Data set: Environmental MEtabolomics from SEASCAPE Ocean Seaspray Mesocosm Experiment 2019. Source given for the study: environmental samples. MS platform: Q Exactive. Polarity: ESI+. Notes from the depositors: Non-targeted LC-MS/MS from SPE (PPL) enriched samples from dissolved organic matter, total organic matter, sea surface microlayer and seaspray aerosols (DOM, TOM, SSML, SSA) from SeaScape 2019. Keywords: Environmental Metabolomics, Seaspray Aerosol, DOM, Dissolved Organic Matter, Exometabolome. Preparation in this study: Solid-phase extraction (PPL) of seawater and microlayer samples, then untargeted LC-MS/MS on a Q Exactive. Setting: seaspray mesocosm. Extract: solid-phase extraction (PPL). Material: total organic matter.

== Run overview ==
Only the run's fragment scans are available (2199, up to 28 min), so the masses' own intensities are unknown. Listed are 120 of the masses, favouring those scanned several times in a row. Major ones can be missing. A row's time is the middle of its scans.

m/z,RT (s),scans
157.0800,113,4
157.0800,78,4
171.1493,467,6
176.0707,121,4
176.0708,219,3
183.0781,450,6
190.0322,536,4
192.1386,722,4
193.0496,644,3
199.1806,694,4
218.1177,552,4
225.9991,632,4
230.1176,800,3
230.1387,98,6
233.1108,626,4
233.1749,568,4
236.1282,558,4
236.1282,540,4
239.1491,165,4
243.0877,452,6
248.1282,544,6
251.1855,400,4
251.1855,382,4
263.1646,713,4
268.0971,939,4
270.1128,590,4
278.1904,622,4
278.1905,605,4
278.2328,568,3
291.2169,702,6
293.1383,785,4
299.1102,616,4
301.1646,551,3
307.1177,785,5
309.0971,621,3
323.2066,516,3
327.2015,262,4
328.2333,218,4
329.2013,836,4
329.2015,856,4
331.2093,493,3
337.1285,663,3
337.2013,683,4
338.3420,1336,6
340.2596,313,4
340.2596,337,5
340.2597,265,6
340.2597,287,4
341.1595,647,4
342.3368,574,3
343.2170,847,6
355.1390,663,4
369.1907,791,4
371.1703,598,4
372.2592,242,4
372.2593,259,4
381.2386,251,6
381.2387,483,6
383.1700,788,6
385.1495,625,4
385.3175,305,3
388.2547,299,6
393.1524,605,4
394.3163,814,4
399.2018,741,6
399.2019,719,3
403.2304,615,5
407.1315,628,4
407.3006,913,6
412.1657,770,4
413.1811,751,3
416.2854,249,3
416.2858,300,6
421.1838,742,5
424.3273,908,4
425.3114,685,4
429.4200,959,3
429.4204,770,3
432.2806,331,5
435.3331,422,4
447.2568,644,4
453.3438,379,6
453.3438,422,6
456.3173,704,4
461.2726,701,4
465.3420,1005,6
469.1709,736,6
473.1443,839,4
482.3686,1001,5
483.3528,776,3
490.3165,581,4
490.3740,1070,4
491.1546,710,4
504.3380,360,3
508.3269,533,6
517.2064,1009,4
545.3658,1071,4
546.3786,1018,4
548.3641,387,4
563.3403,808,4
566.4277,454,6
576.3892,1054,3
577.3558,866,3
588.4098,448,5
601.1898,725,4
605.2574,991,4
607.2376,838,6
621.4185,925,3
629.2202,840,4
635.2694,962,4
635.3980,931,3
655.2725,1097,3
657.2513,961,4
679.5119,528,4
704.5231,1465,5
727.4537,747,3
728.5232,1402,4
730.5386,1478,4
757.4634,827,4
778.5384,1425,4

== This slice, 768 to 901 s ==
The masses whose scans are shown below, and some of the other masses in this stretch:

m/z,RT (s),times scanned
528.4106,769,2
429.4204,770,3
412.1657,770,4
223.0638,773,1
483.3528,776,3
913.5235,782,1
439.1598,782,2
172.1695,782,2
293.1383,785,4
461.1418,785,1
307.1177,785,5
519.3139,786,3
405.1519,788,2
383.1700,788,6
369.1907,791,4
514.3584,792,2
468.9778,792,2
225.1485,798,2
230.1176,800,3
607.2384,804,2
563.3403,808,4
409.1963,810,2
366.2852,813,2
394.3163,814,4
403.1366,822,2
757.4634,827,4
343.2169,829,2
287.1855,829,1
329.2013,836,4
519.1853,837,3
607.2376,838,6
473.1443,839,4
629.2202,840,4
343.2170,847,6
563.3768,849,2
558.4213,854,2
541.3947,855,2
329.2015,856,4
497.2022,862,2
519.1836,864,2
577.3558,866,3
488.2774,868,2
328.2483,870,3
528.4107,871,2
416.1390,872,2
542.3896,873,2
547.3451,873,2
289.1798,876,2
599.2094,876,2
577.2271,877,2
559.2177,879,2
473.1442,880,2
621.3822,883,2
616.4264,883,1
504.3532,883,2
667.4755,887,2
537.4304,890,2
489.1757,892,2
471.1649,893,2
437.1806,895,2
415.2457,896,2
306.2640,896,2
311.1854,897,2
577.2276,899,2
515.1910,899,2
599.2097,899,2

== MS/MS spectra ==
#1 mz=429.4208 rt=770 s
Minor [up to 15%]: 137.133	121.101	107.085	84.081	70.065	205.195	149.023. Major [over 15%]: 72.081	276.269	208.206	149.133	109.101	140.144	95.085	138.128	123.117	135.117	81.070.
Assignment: [M+H]+ of C29H52N2; a weak lead is CC(C)=CCNCCCCN(CC=C(C)C)CC1C(C)=CCC2C(C)(C)CCCC12C or something close to it.
Peak formulas, by exact mass:
- 276.269: C19H34N+
- 208.206: C14H26N+
- 205.195: C15H25+
- 149.133: C11H17+
- 140.144: C9H18N+
- 138.128: C9H16N+
- 137.133: C10H17+
- 135.117: C10H15+
- 123.117: C9H15+
- 121.101: C9H13+
- 109.101: C8H13+
- 107.085: C8H11+
- 95.085: C7H11+
- 84.081: C5H10N+
- 81.070: C6H9+
- 72.081: C4H10N+
- 70.065: C4H8N+
Candidates for C29H52N2 [M+H]+, with the chance of each:
- CC(C)=CCNCCCCN(CC=C(C)C)CC1C(C)=CCC2C(C)(C)CCCC12C: 0.19
- CC(C)=CCCC(C)=CCCC(C)=CCNCCCCNCC=C(C)CCC=C(C)C (in silico): 0.10
- other: 0.71

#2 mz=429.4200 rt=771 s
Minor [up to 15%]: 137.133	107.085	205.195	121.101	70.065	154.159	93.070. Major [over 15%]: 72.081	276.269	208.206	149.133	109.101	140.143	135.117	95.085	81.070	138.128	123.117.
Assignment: [M+H]+ of C29H52N2; a weak lead is CC(C)=CCNCCCCN(CC=C(C)C)CC1C(C)=CCC2C(C)(C)CCCC12C or something close to it.
Peak formulas, by exact mass:
- 276.269: C19H34N+
- 208.206: C14H26N+
- 205.195: C15H25+
- 154.159: C10H20N+
- 149.133: C11H17+
- 140.143: C9H18N+
- 138.128: C9H16N+
- 137.133: C10H17+
- 135.117: C10H15+
- 123.117: C9H15+
- 121.101: C9H13+
- 109.101: C8H13+
- 107.085: C8H11+
- 95.085: C7H11+
- 93.070: C7H9+
- 81.070: C6H9+
- 72.081: C4H10N+
- 70.065: C4H8N+
Candidates for C29H52N2 [M+H]+, with the chance of each:
- CC(C)=CCNCCCCN(CC=C(C)C)CC1C(C)=CCC2C(C)(C)CCCC12C: 0.19
- CC(C)=CCCC(C)=CCCC(C)=CCNCCCCNCC=C(C)CCC=C(C)C (in silico): 0.10
- other: 0.71

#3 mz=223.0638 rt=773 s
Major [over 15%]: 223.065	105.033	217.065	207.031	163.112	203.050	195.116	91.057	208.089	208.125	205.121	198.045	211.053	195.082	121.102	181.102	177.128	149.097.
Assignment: Not annotated.

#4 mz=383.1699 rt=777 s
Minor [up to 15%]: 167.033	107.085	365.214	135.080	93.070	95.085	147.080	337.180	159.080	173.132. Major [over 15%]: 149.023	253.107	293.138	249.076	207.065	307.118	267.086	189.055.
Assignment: Likely formula C19H26O8 ([M+H]+, ion C19H27O8+).
Peak formulas, by exact mass:
- 307.118: C16H19O6+ loss of C3H8O2
- 293.138: C16H21O5+ loss of C3H6O3
- 267.086: C13H15O6+
- 253.107: C13H17O5+
- 249.076: C13H13O5+
- 207.065: C11H11O4+
- 189.055: C11H9O3+
- 173.132: C13H17+
- 167.033: C8H7O4+
- 159.080: C11H11O+
- 149.023: C8H5O3+
- 147.080: C10H11O+
- 135.080: C9H11O+
- 107.085: C8H11+
- 95.085: C7H11+
- 93.070: C7H9+

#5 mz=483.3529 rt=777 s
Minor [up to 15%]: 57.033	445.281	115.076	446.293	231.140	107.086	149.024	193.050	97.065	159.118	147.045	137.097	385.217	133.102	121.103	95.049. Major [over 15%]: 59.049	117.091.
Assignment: [M+H]+ of C24H50O9, probably PPG (8), CC(O)COC(C)COC(C)COC(C)COC(C)COC(C)COC(C)COC(C)CO.
Peak formulas, by exact mass:
- 117.091: C6H13O2+
- 115.076: C6H11O2+
- 59.049: C3H7O+
- 57.033: C3H5O+
Candidates for C24H50O9 [M+H]+, with the chance of each:
- PPG (8), CC(O)COC(C)COC(C)COC(C)COC(C)COC(C)COC(C)COC(C)CO: 0.73
- CC(O)COC(C)COC(C)COC(C)COCC(C)OCC(C)OCC(C)OCC(C)O: 0.04
- CC(O)COCC(C)OC(C)(C)OC(C)COCC(C)OC(C)(C)OC(C)COCC(C)O: 0.04
- other: 0.19

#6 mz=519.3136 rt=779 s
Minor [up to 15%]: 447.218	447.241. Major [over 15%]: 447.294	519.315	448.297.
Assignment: Likely formula C24H48O10 ([M+Na]+, ion C24H48NaO10+).
Candidates for C24H48O10 [M+Na]+, with the chance of each:
- CC(O)COC(C)COC(C)COC(C)COC(C)COC(C)COC(C)COCCC(=O)O: 0.22
- CC(O)COC(C)COC(C)COC(C)COC(C)COC(C)COC(C)COC(C)C(=O)O (in silico): 0.04
- CCCCCCCOCCOCCOCCOCCOCCOCCOCCOCCC(=O)O: 0.03
- CC(CO)OCC(C)OCC(C)OCC(C)OCC(C)OCC(C)OCC(C)OCCC(=O)O (in silico): 0.03
- other: 0.68

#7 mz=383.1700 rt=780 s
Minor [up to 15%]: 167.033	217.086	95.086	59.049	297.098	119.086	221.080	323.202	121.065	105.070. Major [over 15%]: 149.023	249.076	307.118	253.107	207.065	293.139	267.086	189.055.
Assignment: Likely formula C19H26O8 ([M+H]+, ion C19H27O8+). Likely class: Benzene and substituted derivatives.
Peak formulas, by exact mass:
- 307.118: C16H19O6+ loss of C3H8O2
- 293.139: C16H21O5+ loss of C3H6O3
- 267.086: C13H15O6+
- 253.107: C13H17O5+
- 249.076: C13H13O5+
- 217.086: C13H13O3+
- 207.065: C11H11O4+
- 189.055: C11H9O3+
- 167.033: C8H7O4+
- 149.023: C8H5O3+
- 95.086: C7H11+

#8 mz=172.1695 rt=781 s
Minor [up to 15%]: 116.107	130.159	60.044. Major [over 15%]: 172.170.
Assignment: [M+H]+ of C10H21NO, probably N,N-Dibutylacetamide, CCCCN(CCCC)C(C)=O.
Peak formulas, by exact mass:
- 172.170: C10H22NO+ precursor
- 130.159: C8H20N+ loss of C2H2O
- 116.107: C6H14NO+ from *N(CCCC)C(C)=O
- 60.044: C2H6NO+
Candidates for C10H21NO [M+H]+, with the chance of each:
- N,N-Dibutylacetamide, CCCCN(CCCC)C(C)=O: 0.71
- other: 0.29

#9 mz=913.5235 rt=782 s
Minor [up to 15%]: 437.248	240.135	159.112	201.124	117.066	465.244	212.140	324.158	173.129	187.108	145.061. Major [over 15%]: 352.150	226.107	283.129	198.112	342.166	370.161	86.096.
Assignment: Small ions: 117.066 C4H9N2O2+, 86.096 C5H12N+. Possible markers: 86.096 (leucine or isoleucine immonium).

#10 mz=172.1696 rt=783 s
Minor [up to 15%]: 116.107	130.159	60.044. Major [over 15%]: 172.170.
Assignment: [M+H]+ of C10H21NO, probably N,N-Dibutylacetamide, CCCCN(CCCC)C(C)=O.
Peak formulas, by exact mass:
- 172.170: C10H22NO+ precursor
- 130.159: C8H20N+ loss of C2H2O
- 116.107: C6H14NO+ from *N(CCCC)C(C)=O
- 60.044: C2H6NO+
Candidates for C10H21NO [M+H]+, with the chance of each:
- N,N-Dibutylacetamide, CCCCN(CCCC)C(C)=O: 0.71
- other: 0.29

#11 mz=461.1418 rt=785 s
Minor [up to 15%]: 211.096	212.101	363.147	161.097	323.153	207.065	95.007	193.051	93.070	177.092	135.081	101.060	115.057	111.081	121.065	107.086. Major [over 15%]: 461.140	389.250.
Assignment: Best ion formula, uncertain: C21H26NaO10+.
Peak formulas, by exact mass:
- 461.140: C21H26NaO10+ precursor
- 211.096: C11H15O4+
- 207.065: C11H11O4+
- 177.092: C11H13O2+
- 161.097: C11H13O+
- 135.081: C9H11O+
- 121.065: C8H9O+
- 111.081: C7H11O+
- 107.086: C8H11+
- 101.060: C5H9O2+
- 93.070: C7H9+

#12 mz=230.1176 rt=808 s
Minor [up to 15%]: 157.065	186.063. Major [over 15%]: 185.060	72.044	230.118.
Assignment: Likely formula C14H15NO2 ([M+H]+, ion C14H16NO2+).
Peak formulas, by exact mass:
- 230.118: C14H16NO2+ precursor
- 185.060: C12H9O2+ loss of C2H7N
- 157.065: C11H9O+ loss of C3H7NO
- 72.044: C3H6NO+
Candidates for C14H15NO2 [M+H]+, with the chance of each:
- Cc1oc(-c2ccccc2)cc1C(=O)N(C)C (in silico): 0.15
- other: 0.85

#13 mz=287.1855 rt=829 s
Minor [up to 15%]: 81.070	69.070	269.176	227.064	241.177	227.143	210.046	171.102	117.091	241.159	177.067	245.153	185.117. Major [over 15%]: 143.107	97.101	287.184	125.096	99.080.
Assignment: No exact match. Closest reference: Gemcabene, CC(C)(CCCCOCCCCC(C)(C)C(=O)O)C(=O)O ([M+H]+ 303.2166), shifted by -16.0313 (-CH4). So [M+H]+ of C15H26O5. Treat the relationship as a lead only.
Peak formulas, by exact mass:
- 287.184: C15H27O5+ precursor
- 143.107: C8H15O2+
- 125.096: C8H13O+
- 99.080: C6H11O+
- 97.101: C7H13+
- 81.070: C6H9+
- 69.070: C5H9+

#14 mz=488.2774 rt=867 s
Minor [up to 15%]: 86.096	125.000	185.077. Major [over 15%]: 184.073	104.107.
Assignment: lysophosphatidylcholine; LPC 16:4; C24H42NO7P; [M+H]+.
Peak formulas, by exact mass:
- 184.073: C5H15NO4P+
- 125.000: C2H6O4P+
- 104.107: C5H14NO+
- 86.096: C5H12N+

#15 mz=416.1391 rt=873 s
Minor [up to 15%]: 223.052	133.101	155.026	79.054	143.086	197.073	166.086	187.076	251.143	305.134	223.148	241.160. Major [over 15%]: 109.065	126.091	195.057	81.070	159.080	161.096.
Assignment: Best ion formula, uncertain: C20H28Cl2NO4+.
Peak formulas, by exact mass:
- 251.143: C18H19O+
- 223.148: C17H19+
- 223.052: C12H12ClO2+
- 197.073: C11H14ClO+
- 195.057: C11H12ClO+
- 187.076: C12H11O2+
- 166.086: C9H12NO2+
- 161.096: C11H13O+
- 159.080: C11H11O+
- 155.026: C8H8ClO+
- 143.086: C11H11+
- 133.101: C10H13+
- 126.091: C7H12NO+
- 109.065: C7H9O+
- 81.070: C6H9+
- 79.054: C6H7+

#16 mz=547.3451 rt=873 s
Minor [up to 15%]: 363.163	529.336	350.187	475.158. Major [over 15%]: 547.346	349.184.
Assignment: Likely formula C26H52O10 ([M+Na]+, ion C26H52NaO10+).
Peak formulas, by exact mass:
- 547.346: C26H52NaO10+ precursor
- 529.336: C26H50NaO9+ loss of H2O
- 363.163: C14H28NaO9+
- 349.184: C14H30NaO8+

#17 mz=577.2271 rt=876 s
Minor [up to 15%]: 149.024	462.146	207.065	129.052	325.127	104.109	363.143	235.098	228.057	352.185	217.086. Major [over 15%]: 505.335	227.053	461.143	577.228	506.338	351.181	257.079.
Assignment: Likely formula C27H38O12 ([M+Na]+, ion C27H38NaO12+). This scan alone may not settle the call.
Peak formulas, by exact mass:
- 577.228: C27H38NaO12+ precursor
- 461.143: C21H26NaO10+
- 363.143: C19H23O7+
- 351.181: C19H27O6+
- 325.127: C16H21O7+
- 257.079: C13H14NaO4+
- 227.053: C8H12NaO6+
- 207.065: C11H11O4+
- 149.024: C8H5O3+
- 129.052: C4H10NaO3+

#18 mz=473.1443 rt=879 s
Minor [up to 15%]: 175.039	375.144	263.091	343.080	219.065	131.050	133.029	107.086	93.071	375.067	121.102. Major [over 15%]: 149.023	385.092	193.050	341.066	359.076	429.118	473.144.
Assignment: [M+H]+ of C24H24O10; a weak lead is O=C1OCCOCCOC(=O)c2cccc(c2)C(=O)OCCOCCOC(=O)c2cccc1c2 or something close to it.
Peak formulas, by exact mass:
- 473.144: C24H25O10+ precursor
- 429.118: C22H21O9+ loss of C2H4O
- 385.092: C20H17O8+ loss of C4H8O2
- 375.144: C20H23O7+ loss of C4H2O3
- 359.076: C18H15O8+
- 341.066: C18H13O7+
- 193.050: C10H9O4+
- 175.039: C10H7O3+
- 149.023: C8H5O3+

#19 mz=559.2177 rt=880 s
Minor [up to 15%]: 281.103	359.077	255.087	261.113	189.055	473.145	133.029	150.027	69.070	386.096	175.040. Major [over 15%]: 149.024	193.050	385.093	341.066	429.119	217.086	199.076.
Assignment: Formula candidates: C29H35O11+, score 0.88. If C29H35O11+: fragment formulas: 473.145 C24H25O10+, 429.119 C22H21O9+, 385.093 C20H17O8+, 359.077 C18H15O8+, 341.066 C18H13O7+, 281.103 C14H17O6+, 261.113 C15H17O4+, 255.087 C12H15O6+, 217.086 C13H13O3+, 199.076 C13H11O2+, 193.050 C10H9O4+, 189.055 C11H9O3+, 175.040 C10H7O3+, 149.024 C8H5O3+, 133.029 C8H5O2+, 69.070 C5H9+.

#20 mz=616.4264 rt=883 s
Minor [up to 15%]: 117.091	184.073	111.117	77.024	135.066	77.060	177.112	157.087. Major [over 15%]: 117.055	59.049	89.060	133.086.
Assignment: Likely formula C29H58O12 ([M+NH4]+, ion C29H62NO12+).
Peak formulas, by exact mass:
- 133.086: C6H13O3+
- 117.091: C6H13O2+
- 117.055: C5H9O3+
- 89.060: C4H9O2+
- 59.049: C3H7O+
Candidates for C29H58O12 [M+NH4]+, with the chance of each:
- CC(O)COC(C)COC(C)COC(C)COC(C)COC(C)COC(C)COC(C)COC(C)COCC(=O)O (in silico): 0.14
- CC(CO)OCC(C)OCC(C)OCC(C)OCC(C)OCC(C)OCC(C)OCC(C)OCC(C)OCC(=O)O (in silico): 0.04
- other: 0.82

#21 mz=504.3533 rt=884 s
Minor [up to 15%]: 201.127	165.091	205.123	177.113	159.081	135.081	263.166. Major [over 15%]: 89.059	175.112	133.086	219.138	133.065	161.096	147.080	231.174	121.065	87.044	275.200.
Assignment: Likely formula C26H46O8 ([M+NH4]+, ion C26H50NO8+).
Peak formulas, by exact mass:
- 275.200: C18H27O2+
- 231.174: C16H23O+
- 219.138: C14H19O2+
- 205.123: C13H17O2+
- 201.127: C14H17O+
- 177.113: C8H17O4+
- 175.112: C12H15O+
- 165.091: C10H13O2+
- 161.096: C11H13O+
- 159.081: C11H11O+
- 147.080: C10H11O+
- 135.081: C9H11O+
- 133.086: C6H13O3+
- 133.065: C9H9O+
- 121.065: C8H9O+
- 89.059: C4H9O2+
- 87.044: C4H7O2+

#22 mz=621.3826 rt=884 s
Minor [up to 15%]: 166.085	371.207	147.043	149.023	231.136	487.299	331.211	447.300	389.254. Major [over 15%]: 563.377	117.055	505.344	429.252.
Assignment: Elutes with scan 20, and together they fit one molecule, C29H58O12, as [M+NH4]+ there and [M+Na]+ here. That would make the ion C29H58NaO12+.
Peak formulas, by exact mass:
- 563.377: C27H56NaO10+ loss of C2H2O2
- 389.254: C20H37O7+
- 331.211: C17H31O6+
- 149.023: C8H5O3+
- 147.043: C9H7O2+
- 117.055: C5H9O3+

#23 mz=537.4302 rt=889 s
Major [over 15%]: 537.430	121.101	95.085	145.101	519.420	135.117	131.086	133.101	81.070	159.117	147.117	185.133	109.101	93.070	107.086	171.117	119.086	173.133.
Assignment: Formula only (level 4): ion C36H57O3+; adduct uncertain.
Peak formulas, by exact mass:
- 537.430: C36H57O3+ precursor
- 519.420: C36H55O2+ loss of H2O
- 185.133: C14H17+
- 173.133: C13H17+
- 171.117: C13H15+
- 159.117: C12H15+
- 147.117: C11H15+
- 145.101: C11H13+
- 135.117: C10H15+
- 133.101: C10H13+
- 131.086: C10H11+
- 121.101: C9H13+
- 119.086: C9H11+
- 109.101: C8H13+
- 107.086: C8H11+
- 95.085: C7H11+
- 93.070: C7H9+
- 81.070: C6H9+

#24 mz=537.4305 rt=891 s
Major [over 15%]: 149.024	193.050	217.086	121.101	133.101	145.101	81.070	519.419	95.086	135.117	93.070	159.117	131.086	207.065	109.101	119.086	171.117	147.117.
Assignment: Losses from the precursor: H2O to 519.419. Small ions: 171.117 C13H15+, 159.117 C12H15+, 147.117 C11H15+, 145.101 C11H13+, 135.117 C10H15+, 133.101 C10H13+, 131.086 C10H11+, 121.101 C9H13+, 119.086 C9H11+, 109.101 C8H13+, 95.086 C7H11+, 93.070 C7H9+, 81.070 C6H9+.

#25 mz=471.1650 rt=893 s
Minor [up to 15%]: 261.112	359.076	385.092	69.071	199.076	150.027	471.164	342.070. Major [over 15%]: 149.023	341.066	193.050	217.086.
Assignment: Best ion formula, uncertain: C25H27O9+. May be an in-source fragment.
Peak formulas, by exact mass:
- 471.164: C25H27O9+ precursor
- 385.092: C20H17O8+ loss of C5H10O
- 359.076: C18H15O8+
- 341.066: C18H13O7+
- 261.112: C15H17O4+
- 217.086: C13H13O3+
- 199.076: C13H11O2+
- 193.050: C10H9O4+
- 149.023: C8H5O3+
- 69.071: C5H9+

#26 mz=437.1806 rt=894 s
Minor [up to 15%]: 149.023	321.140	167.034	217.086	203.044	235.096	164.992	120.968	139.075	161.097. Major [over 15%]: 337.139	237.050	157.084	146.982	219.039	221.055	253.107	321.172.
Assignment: Best ion formula, uncertain: C22H29O9+. This scan alone may not settle the call. Much of the strong signal is not assigned to this ion.

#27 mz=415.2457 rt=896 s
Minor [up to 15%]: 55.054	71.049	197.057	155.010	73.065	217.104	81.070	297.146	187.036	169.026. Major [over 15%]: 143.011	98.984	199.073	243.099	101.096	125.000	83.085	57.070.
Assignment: Likely formula C18H39O8P ([M+H]+, ion C18H40O8P+). Likely class: Organic phosphoric acids and derivatives.
Peak formulas, by exact mass:
- 297.146: C12H26O6P+
- 243.099: C8H20O6P+
- 199.073: C6H16O5P+
- 197.057: C6H14O5P+
- 187.036: C4H12O6P+
- 155.010: C3H8O5P+
- 143.011: C2H8O5P+
- 125.000: C2H6O4P+
- 101.096: C6H13O+
- 98.984: H4O4P+
- 83.085: C6H11+
- 81.070: C6H9+
- 73.065: C4H9O+
- 71.049: C4H7O+
- 57.070: C4H9+
- 55.054: C4H7+

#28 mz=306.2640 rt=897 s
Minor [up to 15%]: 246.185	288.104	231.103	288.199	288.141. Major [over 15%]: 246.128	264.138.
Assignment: Best ion formula, uncertain: C16H36NO4+. This scan alone may not settle the call.

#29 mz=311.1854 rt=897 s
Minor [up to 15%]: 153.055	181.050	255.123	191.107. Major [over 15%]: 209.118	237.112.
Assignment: Likely formula C17H26O5 ([M+H]+, ion C17H27O5+).
Peak formulas, by exact mass:
- 237.112: C13H17O4+ loss of C4H10O
- 209.118: C12H17O3+
- 181.050: C9H9O4+
- 153.055: C8H9O3+

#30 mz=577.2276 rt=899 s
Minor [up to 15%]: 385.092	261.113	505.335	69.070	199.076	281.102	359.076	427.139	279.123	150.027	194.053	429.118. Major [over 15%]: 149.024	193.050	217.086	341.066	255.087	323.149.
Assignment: Likely formula C29H36O12 ([M+H]+, ion C29H37O12+).
Peak formulas, by exact mass:
- 429.118: C22H21O9+
- 427.139: C23H23O8+
- 385.092: C20H17O8+
- 359.076: C18H15O8+
- 341.066: C18H13O7+
- 323.149: C17H23O6+
- 281.102: C14H17O6+
- 279.123: C15H19O5+
- 261.113: C15H17O4+
- 255.087: C12H15O6+
- 217.086: C13H13O3+
- 199.076: C13H11O2+
- 193.050: C10H9O4+
- 149.024: C8H5O3+
- 69.070: C5H9+

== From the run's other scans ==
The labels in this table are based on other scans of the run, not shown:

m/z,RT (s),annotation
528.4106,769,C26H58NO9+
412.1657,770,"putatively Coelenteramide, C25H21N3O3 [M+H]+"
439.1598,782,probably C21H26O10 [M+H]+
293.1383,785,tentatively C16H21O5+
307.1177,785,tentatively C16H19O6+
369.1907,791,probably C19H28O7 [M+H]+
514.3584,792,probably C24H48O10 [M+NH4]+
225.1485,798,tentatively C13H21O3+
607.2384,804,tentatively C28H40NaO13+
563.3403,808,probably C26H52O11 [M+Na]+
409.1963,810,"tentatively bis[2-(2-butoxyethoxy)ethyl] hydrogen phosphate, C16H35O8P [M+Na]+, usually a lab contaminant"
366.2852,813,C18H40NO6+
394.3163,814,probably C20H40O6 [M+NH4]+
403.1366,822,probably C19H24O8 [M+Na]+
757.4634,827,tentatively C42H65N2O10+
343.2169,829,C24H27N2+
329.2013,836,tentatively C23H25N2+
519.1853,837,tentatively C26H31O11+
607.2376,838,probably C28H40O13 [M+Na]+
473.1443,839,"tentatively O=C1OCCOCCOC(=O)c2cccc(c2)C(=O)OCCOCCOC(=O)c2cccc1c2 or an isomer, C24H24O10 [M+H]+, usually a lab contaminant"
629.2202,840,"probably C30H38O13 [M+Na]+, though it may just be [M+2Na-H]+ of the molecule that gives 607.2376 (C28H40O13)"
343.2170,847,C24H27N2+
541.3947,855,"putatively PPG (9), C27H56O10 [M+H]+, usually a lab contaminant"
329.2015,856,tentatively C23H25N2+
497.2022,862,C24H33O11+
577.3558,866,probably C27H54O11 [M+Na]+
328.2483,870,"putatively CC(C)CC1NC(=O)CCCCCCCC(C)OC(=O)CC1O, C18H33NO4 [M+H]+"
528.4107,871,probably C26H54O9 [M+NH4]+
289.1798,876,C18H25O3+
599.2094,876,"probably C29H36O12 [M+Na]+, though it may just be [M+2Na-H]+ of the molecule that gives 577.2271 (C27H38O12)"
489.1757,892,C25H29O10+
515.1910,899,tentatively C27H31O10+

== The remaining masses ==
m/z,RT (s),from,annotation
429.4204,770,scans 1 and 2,"tentatively CC(C)=CCNCCCCN(CC=C(C)C)CC1C(C)=CCC2C(C)(C)CCCC12C or an isomer, C29H52N2 [M+H]+"
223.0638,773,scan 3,no label
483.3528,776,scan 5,"likely PPG (8), C24H50O9 [M+H]+, usually a lab contaminant"
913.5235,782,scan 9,no label
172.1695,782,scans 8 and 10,"likely N,N-Dibutylacetamide, C10H21NO [M+H]+, usually a lab contaminant"
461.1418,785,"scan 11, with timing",probably [M+Na]+ of the molecule that gives 439.1598 (C21H26O10)
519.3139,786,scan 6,probably C24H48O10 [M+Na]+
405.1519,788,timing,probably [M+Na]+ of the molecule that gives 383.1700 (C19H26O8)
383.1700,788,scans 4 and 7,probably C19H26O8 [M+H]+
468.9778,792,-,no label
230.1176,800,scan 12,probably C14H15NO2 [M+H]+
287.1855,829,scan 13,probably C15H26O5 [M+H]+
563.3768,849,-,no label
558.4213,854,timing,"probably [M+NH4]+ of the molecule that gives 541.3947 (putatively PPG (9)), usually a lab contaminant"
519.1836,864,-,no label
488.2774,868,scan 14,"LPC 16:4, C24H42NO7P [M+H]+"
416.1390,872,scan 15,tentatively C20H28Cl2NO4+
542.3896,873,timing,probably [M+NH4]+ of the molecule that gives 547.3451 (C26H52O10)
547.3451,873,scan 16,probably C26H52O10 [M+Na]+
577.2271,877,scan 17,probably C27H38O12 [M+Na]+
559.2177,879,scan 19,no label
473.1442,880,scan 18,"tentatively O=C1OCCOCCOC(=O)c2cccc(c2)C(=O)OCCOCCOC(=O)c2cccc1c2 or an isomer, C24H24O10 [M+H]+, usually a lab contaminant"
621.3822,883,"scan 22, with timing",probably [M+Na]+ of the molecule that gives 616.4264 (C29H58O12)
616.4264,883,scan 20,probably C29H58O12 [M+NH4]+
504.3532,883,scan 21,probably C26H46O8 [M+NH4]+
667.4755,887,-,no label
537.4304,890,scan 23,C36H57O3+
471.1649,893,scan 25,tentatively C25H27O9+
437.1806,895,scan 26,tentatively C22H29O9+ (the spectrum may be mixed)
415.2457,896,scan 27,probably C18H39O8P [M+H]+
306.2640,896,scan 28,tentatively C16H36NO4+
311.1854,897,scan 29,probably C17H26O5 [M+H]+
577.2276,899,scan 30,probably C29H36O12 [M+H]+
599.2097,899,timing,probably [M+Na]+ of the molecule that gives 577.2276 (C29H36O12)

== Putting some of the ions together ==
- At 782 s, 2 masses probably come from one molecule, C21H26O10: 439.1598 [M+H]+ and 461.1418 [M+Na]+.
- At 788 s, 2 masses probably come from one molecule, C19H26O8: 383.1700 [M+H]+ and 405.1519 [M+Na]+.
- At 855 s, 2 masses probably come from one molecule, putatively PPG (9) (C27H56O10), usually a lab contaminant: 541.3947 [M+H]+ and 558.4213 [M+NH4]+.
- At 873 s, 2 masses probably come from one molecule, C26H52O10: 547.3451 [M+Na]+ and 542.3896 [M+NH4]+.
- At 883 s, 2 masses probably come from one molecule, C29H58O12: 616.4264 [M+NH4]+ and 621.3822 [M+Na]+.
- At 899 s, 2 masses probably come from one molecule, C29H36O12: 577.2276 [M+H]+ and 599.2097 [M+Na]+.